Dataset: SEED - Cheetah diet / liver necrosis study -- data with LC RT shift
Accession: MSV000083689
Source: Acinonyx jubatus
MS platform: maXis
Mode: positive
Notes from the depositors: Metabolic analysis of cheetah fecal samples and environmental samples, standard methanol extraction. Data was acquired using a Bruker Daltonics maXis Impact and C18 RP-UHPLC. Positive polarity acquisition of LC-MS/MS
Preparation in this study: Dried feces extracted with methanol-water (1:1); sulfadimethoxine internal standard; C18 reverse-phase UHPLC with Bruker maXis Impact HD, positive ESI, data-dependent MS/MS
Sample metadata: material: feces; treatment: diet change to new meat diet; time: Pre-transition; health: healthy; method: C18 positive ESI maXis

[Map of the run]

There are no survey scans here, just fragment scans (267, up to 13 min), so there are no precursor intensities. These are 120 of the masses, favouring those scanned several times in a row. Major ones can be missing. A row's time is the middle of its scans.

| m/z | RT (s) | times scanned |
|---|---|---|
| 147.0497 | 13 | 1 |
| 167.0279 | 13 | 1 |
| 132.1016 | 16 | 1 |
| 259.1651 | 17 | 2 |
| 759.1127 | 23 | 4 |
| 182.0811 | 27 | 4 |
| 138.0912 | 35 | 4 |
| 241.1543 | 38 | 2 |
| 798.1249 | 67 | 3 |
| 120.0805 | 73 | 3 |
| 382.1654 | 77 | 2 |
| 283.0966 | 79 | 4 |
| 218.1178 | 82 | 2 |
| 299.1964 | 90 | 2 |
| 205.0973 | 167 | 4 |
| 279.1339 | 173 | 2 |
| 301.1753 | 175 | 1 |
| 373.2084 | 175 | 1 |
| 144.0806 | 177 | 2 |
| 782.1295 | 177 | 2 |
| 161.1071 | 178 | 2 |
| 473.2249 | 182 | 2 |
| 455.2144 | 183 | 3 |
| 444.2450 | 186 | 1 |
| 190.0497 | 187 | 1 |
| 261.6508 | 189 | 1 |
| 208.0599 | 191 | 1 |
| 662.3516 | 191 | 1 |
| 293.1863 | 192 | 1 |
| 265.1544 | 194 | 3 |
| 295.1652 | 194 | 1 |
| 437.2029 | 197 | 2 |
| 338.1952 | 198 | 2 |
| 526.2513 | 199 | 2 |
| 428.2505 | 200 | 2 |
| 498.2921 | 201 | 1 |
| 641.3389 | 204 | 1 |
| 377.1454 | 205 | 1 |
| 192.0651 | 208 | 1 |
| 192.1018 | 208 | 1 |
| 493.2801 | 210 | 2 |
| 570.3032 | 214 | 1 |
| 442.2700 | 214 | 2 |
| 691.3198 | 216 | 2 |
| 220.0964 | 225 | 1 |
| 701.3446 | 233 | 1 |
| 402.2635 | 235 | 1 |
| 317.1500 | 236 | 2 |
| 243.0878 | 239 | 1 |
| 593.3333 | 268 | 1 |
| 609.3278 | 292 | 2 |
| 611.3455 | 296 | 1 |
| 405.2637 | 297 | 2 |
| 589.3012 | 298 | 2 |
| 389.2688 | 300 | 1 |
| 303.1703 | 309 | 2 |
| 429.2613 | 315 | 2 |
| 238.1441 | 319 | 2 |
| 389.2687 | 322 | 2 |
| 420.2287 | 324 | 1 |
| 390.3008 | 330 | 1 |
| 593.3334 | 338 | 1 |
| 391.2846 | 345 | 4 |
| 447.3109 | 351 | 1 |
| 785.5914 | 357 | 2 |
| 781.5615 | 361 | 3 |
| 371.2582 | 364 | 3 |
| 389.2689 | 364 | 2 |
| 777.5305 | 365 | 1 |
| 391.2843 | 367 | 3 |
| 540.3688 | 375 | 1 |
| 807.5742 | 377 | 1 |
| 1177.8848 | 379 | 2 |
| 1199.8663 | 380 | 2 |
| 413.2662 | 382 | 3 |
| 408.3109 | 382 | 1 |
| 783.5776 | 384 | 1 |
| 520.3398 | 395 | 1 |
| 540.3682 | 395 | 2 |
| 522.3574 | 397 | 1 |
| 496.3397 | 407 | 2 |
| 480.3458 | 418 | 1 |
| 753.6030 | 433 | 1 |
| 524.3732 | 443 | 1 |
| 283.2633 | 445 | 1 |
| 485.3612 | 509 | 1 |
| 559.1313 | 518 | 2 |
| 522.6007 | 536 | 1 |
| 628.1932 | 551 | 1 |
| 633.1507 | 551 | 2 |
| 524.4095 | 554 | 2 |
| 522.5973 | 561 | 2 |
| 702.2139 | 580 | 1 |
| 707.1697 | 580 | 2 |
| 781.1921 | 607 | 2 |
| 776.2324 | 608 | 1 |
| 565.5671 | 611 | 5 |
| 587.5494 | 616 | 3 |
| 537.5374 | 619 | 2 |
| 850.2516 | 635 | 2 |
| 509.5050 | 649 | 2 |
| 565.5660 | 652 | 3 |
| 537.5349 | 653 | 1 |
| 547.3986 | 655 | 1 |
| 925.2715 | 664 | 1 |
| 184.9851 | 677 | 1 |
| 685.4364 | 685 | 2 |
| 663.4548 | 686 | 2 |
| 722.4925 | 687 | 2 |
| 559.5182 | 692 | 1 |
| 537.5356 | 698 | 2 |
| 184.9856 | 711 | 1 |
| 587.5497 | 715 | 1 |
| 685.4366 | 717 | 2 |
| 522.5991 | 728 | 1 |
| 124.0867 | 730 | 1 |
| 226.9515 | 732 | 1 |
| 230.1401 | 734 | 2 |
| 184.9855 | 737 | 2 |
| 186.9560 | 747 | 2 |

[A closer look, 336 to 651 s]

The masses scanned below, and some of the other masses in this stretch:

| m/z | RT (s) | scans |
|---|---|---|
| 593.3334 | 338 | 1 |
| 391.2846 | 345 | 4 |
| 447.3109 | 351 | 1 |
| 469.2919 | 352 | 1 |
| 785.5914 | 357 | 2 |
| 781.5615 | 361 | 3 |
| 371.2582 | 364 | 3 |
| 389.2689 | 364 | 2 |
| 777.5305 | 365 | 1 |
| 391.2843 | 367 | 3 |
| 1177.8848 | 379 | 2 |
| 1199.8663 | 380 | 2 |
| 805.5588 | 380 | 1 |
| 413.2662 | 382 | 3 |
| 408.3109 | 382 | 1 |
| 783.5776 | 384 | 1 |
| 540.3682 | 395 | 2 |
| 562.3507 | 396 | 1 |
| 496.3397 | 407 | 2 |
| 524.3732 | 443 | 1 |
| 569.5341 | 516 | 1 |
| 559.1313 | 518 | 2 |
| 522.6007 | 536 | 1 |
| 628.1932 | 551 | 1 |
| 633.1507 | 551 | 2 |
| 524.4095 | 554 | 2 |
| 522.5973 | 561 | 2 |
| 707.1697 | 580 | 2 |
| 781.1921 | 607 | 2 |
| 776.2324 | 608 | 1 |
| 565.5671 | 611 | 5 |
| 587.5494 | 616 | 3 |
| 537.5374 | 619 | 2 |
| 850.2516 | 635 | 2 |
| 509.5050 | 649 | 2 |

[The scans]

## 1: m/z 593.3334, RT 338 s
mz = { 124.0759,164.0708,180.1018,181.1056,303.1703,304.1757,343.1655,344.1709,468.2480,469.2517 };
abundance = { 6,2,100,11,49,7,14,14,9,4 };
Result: [M+H]+ of C33H44N4O6; best candidate, uncertain: Urobilinogen, CCC1=C(C)C(Cc2[nH]c(Cc3[nH]c(CC4NC(=O)C(C)=C4CC)c(C)c3CCC(=O)O)c(CCC(=O)O)c2C)NC1=O. Confidence 0.65. Class: Tetrapyrroles and derivatives.
Candidates for C33H44N4O6 [M+H]+, with the chance of each: Urobilinogen, CCC1=C(C)C(Cc2[nH]c(Cc3[nH]c(CC4NC(=O)C(C)=C4CC)c(C)c3CCC(=O)O)c(CCC(=O)O)c2C)NC1=O (0.65); CCC1=C(C)C(Cc2[nH]c(Cc3[nH]c(CC4NC(=O)C(CC)=C4C)c(C)c3CCC(=O)O)c(CCC(=O)O)c2C)NC1=O (0.06); not listed (0.29)
Peaks: 468.2480: C26H34N3O5+; 343.1655: C19H23N2O4+; 303.1703: C17H23N2O3+; 180.1018: C10H14NO2+; 124.0759: C7H10NO+

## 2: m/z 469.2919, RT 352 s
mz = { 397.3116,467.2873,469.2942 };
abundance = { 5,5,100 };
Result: Ion formula probably C27H42NaO5+. A better scan would help confirm this.

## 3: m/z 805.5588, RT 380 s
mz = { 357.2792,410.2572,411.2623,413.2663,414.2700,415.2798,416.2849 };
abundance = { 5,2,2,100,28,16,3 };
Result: [M+Na]+ of C48H78O8; a weak lead is CC(CCC(=O)O)C1CCC2C3C(O)CC4CC(OC(=O)CCC(C)C5CCC6C7C(O)CC8CC(O)CCC8(C)C7CC(O)C56C)CCC4(C)C3CCC12C or something close to it. Another ion of the same compound would help confirm this. Confidence 0.51.
Peaks: 415.2798: C24H40NaO4+; 357.2792: C24H37O2+

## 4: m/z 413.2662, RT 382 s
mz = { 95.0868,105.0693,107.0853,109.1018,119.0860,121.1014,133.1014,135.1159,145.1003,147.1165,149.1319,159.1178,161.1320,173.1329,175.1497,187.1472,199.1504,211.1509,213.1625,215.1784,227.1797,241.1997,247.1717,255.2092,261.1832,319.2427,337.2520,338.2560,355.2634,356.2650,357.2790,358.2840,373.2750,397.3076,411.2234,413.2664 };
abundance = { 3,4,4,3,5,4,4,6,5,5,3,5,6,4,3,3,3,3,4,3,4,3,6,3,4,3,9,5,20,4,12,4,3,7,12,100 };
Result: Likely formula C24H38O4 ([M+Na]+, ion C24H38NaO4+). Confidence 0.94.
Peaks: 413.2664: C24H38NaO4+ (precursor); 355.2634: C24H35O2+; 337.2520: C24H33O+; 319.2427: C24H31+; 261.1832: C15H26NaO2+; 227.1797: C17H23+; 215.1784: C16H23+; 187.1472: C14H19+; 173.1329: C13H17+; 161.1320: C12H17+; 149.1319: C11H17+; 147.1165: C11H15+; 145.1003: C11H13+; 135.1159: C10H15+; 133.1014: C10H13+; 121.1014: C9H13+; 119.0860: C9H11+; 109.1018: C8H13+; 107.0853: C8H11+; 105.0693: C8H9+

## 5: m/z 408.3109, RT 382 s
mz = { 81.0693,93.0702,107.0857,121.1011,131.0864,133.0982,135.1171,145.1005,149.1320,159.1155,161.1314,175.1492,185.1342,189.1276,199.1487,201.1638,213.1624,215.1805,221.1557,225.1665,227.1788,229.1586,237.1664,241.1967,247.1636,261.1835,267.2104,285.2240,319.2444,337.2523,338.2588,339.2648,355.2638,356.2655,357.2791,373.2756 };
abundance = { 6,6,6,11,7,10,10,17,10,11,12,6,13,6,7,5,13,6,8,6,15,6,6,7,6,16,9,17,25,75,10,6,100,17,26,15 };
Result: Elutes with scan 4, and together they fit one molecule, C24H38O4, as [M+Na]+ there and [M+NH4]+ here. [M+NH4]+ of C24H38O4; a weak lead is 7alpha-hydroxy-3-oxo-5beta-cholan-24-oate, CC(CCC(=O)O)C1CCC2C3C(O)CC4CC(=O)CCC4(C)C3CCC12C or something close to it. Confidence 0.67.
Candidates for C24H38O4 [M+NH4]+, with the chance of each: 7alpha-hydroxy-3-oxo-5beta-cholan-24-oate, CC(CCC(=O)O)C1CCC2C3C(O)CC4CC(=O)CCC4(C)C3CCC12C (0.41); 12alpha-hydroxy-3-oxo-5beta-cholan-24-oate, CC(CCC(=O)O)C1CCC2C3CCC4CC(=O)CCC4(C)C3CC(O)C12C (0.24); 3beta-Hydroxy-11-oxo-5beta-cholan-24-oic Acid, CC(CCC(=O)O)C1CCC2C3CCC4CC(O)CCC4(C)C3C(=O)CC12C (0.06); CC(CCC(=O)O)C1CCC2C3CC(=O)C4CC(O)CCC4(C)C3CCC12C (0.05); not listed (0.24)
Peaks: 355.2638: C24H35O2+ loss of 2 H2O + NH3; 338.2588: C24H34O+•; 337.2523: C24H33O+; 261.1835: C17H25O2+; 201.1638: C15H21+; 199.1487: C15H19+; 189.1276: C13H17O+; 161.1314: C12H17+; 149.1320: C11H17+; 145.1005: C11H13+; 135.1171: C10H15+; 121.1011: C9H13+; 107.0857: C8H11+; 93.0702: C7H9+; 81.0693: C6H9+

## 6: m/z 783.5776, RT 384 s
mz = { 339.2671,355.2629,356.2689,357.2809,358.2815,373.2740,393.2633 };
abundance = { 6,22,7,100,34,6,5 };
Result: Elutes with scan 3, and the two masses fit one molecule, C48H78O8, as [M+Na]+ there and [M+H]+ here. That would make the ion C48H79O8+.

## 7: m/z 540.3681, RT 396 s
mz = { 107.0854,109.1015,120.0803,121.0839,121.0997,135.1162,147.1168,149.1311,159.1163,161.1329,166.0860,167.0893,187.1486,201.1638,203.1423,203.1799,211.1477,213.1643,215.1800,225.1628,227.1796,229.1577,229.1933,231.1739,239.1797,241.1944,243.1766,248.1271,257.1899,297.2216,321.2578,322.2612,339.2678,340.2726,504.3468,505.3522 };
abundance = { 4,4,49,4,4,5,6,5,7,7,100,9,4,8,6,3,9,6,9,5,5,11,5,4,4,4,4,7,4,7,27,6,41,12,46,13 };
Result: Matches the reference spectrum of Phe-DCA. Formula C33H49NO5, ion [M+H]+, structure CC(CCC(=O)NC(Cc1ccccc1)C(=O)O)C1CCC2C3CCC4CC(O)CCC4(C)C3CC(O)C12C. The spectrum does not separate it from Phenylalanine conjugated chenodeoxycholic acid (CC(CCC(=O)NC(Cc1ccccc1)C(=O)O)C1CCC2C3C(O)CC4CC(O)CCC4(C)C3CCC12C).
Peaks: 504.3468: C33H46NO3+ loss of 2 H2O; 339.2678: C24H35O+; 321.2578: C24H33+; 297.2216: C21H29O+; 257.1899: C18H25O+; 248.1271: C14H18NO3+; 241.1944: C18H25+; 239.1797: C18H23+; 231.1739: C16H23O+; 229.1577: C16H21O+; 227.1796: C17H23+; 225.1628: C17H21+; 215.1800: C16H23+; 213.1643: C16H21+; 211.1477: C16H19+; 203.1423: C14H19O+; 201.1638: C15H21+; 187.1486: C14H19+; 166.0860: C9H12NO2+; 161.1329: C12H17+; 159.1163: C12H15+; 147.1168: C11H15+; 135.1162: C10H15+; 120.0803: C8H10N+; 109.1015: C8H13+; 107.0854: C8H11+

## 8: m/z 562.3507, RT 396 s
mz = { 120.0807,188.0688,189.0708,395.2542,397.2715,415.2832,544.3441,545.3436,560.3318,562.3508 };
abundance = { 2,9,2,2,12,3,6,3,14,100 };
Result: Appears at about the same time as scan 7, and the two masses fit one molecule, C33H49NO5, as [M+H]+ there and [M+Na]+ here. So this ion is probably C33H49NNaO5+.
Peaks: 562.3508: C33H49NNaO5+ (precursor); 395.2542: C24H36NaO3+; 188.0688: C9H11NNaO2+; 120.0807: C8H10N+

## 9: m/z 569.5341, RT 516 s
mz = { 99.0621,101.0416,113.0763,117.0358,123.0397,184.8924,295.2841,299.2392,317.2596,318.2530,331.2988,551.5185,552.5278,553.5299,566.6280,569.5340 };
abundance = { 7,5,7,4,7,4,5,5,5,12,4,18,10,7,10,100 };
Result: Reads as inorganic or metal-containing ion. A better scan would help confirm this. Confidence 0.78.

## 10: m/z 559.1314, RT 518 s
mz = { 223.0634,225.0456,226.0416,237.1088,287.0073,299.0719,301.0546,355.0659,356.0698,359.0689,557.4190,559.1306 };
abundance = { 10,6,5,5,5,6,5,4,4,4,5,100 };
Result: Likely formula C25H26N4O7S2 ([M+H]+, ion C25H27N4O7S2+). A better scan would help confirm this. Confidence 0.72.
Candidates for C25H26N4O7S2 [M+H]+, with the chance of each: COc1cccc(C=NNC(=O)C2CN(S(=O)(=O)c3ccccc3)CCN2S(=O)(=O)c2ccccc2)c1O (0.26); COc1cc(C=NNC(=O)C2CN(S(=O)(=O)c3ccccc3)CCN2S(=O)(=O)c2ccccc2)ccc1O (0.07); not listed (0.67)
Peaks: 559.1306: C25H27N4O7S2+ (precursor); 356.0698: C17H14N3O4S+; 225.0456: C4H9N4O7+; 223.0634: C8H15O5S+

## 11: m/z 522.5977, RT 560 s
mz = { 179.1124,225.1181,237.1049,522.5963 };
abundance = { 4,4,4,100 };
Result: Ion formula probably C36H76N+.

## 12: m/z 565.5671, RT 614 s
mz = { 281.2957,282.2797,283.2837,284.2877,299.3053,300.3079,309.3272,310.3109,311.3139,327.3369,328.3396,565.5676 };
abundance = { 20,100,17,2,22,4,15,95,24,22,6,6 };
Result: [M+H]+ of C36H72N2O2; probably N-[2-(hexadecanoylamino)ethyl]octadecanamide, CCCCCCCCCCCCCCCCCC(=O)NCCNC(=O)CCCCCCCCCCCCCCC or a near isomer. Confidence 0.73. Class: Fatty Acyls.
Peaks: 565.5676: C36H73N2O2+ (precursor); 327.3369: C20H43N2O+; 310.3109: C20H40NO+; 309.3272: C20H41N2+; 299.3053: C18H39N2O+; 282.2797: C18H36NO+; 281.2957: C18H37N2+

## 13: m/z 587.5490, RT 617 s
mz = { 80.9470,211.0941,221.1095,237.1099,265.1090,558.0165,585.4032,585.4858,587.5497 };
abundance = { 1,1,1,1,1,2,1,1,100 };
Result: Composition C36H72N2NaO2+; not identified further. Another ion of the same compound would help confirm this.

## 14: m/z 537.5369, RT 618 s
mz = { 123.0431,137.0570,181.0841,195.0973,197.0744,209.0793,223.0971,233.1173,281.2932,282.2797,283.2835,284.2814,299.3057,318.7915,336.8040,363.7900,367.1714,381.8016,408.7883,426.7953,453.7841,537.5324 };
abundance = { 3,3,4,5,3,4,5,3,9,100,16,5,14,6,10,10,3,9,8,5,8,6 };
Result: [M+H]+ of C34H68N2O2; a weak lead is N-[2-(hexadecanoylamino)ethyl]hexadecanamide, CCCCCCCCCCCCCCCC(=O)NCCNC(=O)CCCCCCCCCCCCCCC or something close to it. Confidence 0.64.
Peaks: 537.5324: C34H69N2O2+ (precursor); 299.3057: C18H39N2O+; 282.2797: C18H36NO+

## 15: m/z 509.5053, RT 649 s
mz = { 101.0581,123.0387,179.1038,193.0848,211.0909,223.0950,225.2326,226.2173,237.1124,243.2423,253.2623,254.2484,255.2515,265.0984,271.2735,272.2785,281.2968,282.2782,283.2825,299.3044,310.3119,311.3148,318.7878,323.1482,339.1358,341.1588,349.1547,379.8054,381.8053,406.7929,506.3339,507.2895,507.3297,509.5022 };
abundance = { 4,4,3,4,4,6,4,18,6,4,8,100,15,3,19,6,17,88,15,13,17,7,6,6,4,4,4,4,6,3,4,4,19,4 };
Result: Likely formula C32H64N2O2 ([M+H]+, ion C32H65N2O2+). A better scan would help confirm this. Confidence 0.89.
Candidates for C32H64N2O2 [M+H]+, with the chance of each: N-[2-(tetradecanoylamino)ethyl]hexadecanamide, CCCCCCCCCCCCCCCC(=O)NCCNC(=O)CCCCCCCCCCCCC (0.45); not listed (0.55)
Peaks: 509.5022: C32H65N2O2+ (precursor); 299.3044: C18H39N2O+; 282.2782: C18H36NO+; 271.2735: C16H35N2O+; 254.2484: C16H32NO+

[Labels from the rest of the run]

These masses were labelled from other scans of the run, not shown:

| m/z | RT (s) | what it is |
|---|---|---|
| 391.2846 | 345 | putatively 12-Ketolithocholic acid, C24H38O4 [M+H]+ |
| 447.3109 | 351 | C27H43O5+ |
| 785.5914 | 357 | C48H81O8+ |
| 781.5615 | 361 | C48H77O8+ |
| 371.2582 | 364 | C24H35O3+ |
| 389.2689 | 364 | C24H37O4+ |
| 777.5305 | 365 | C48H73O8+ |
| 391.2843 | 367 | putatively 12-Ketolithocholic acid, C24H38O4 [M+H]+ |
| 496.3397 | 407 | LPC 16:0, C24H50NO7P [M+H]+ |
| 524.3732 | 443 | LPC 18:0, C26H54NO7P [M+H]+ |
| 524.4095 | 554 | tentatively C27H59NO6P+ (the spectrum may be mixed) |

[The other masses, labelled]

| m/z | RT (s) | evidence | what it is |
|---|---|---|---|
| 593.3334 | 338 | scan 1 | tentatively Urobilinogen, C33H44N4O6 [M+H]+ |
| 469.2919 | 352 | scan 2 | tentatively C27H42NaO5+ |
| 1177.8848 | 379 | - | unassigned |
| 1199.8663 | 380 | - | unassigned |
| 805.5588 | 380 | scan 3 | tentatively CC(CCC(=O)O)C1CCC2C3C(O)CC4CC(OC(=O)CCC(C)C5CCC6C7C(O)CC8CC(O)CCC8(C)C7CC(O)C56C)CCC4(C)C3CCC12C or an isomer, C48H78O8 [M+Na]+ |
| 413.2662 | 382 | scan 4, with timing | probably [M+Na]+ of the molecule that gives 408.3109 (tentatively 7alpha-hydroxy-3-oxo-5beta-cholan-24-oate or an isomer) |
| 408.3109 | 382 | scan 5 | tentatively 7alpha-hydroxy-3-oxo-5beta-cholan-24-oate or an isomer, C24H38O4 [M+NH4]+ |
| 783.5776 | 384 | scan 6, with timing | probably [M+H]+ of the molecule that gives 805.5588 (C48H78O8) |
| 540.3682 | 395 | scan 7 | putatively Phe-DCA or an isomer, C33H49NO5 [M+H]+ |
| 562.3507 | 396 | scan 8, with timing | probably [M+Na]+ of the molecule that gives 540.3682 (putatively Phe-DCA or an isomer) |
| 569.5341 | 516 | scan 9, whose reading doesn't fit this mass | unassigned |
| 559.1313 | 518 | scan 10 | probably C25H26N4O7S2 [M+H]+ |
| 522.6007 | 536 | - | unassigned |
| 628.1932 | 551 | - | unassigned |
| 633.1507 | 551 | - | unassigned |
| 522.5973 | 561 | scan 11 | tentatively C36H76N+ |
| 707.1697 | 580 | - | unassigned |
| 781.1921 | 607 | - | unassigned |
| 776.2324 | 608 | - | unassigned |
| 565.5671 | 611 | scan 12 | likely N-[2-(hexadecanoylamino)ethyl]octadecanamide or an isomer, C36H72N2O2 [M+H]+, usually a lab contaminant |
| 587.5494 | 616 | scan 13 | probably C36H72N2NaO2+ |
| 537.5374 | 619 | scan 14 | tentatively N-[2-(hexadecanoylamino)ethyl]hexadecanamide or an isomer, C34H68N2O2 [M+H]+, usually a lab contaminant |
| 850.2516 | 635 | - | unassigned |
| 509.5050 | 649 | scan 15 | probably C32H64N2O2 [M+H]+ |

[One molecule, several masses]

- At 380 s, 2 masses probably come from one molecule, tentatively CC(CCC(=O)O)C1CCC2C3C(O)CC4CC(OC(=O)CCC(C)C5CCC6C7C(O)CC8CC(O)CCC8(C)C7CC(O)C56C)CCC4(C)C3CCC12C or an isomer (C48H78O8): 805.5588 [M+Na]+ and 783.5776 [M+H]+.
- At 382 s, 2 masses probably come from one molecule, tentatively 7alpha-hydroxy-3-oxo-5beta-cholan-24-oate or an isomer (C24H38O4): 408.3109 [M+NH4]+ and 413.2662 [M+Na]+.
- At 395 s, 2 masses probably come from one molecule, putatively Phe-DCA or an isomer (C33H49NO5): 540.3682 [M+H]+ and 562.3507 [M+Na]+.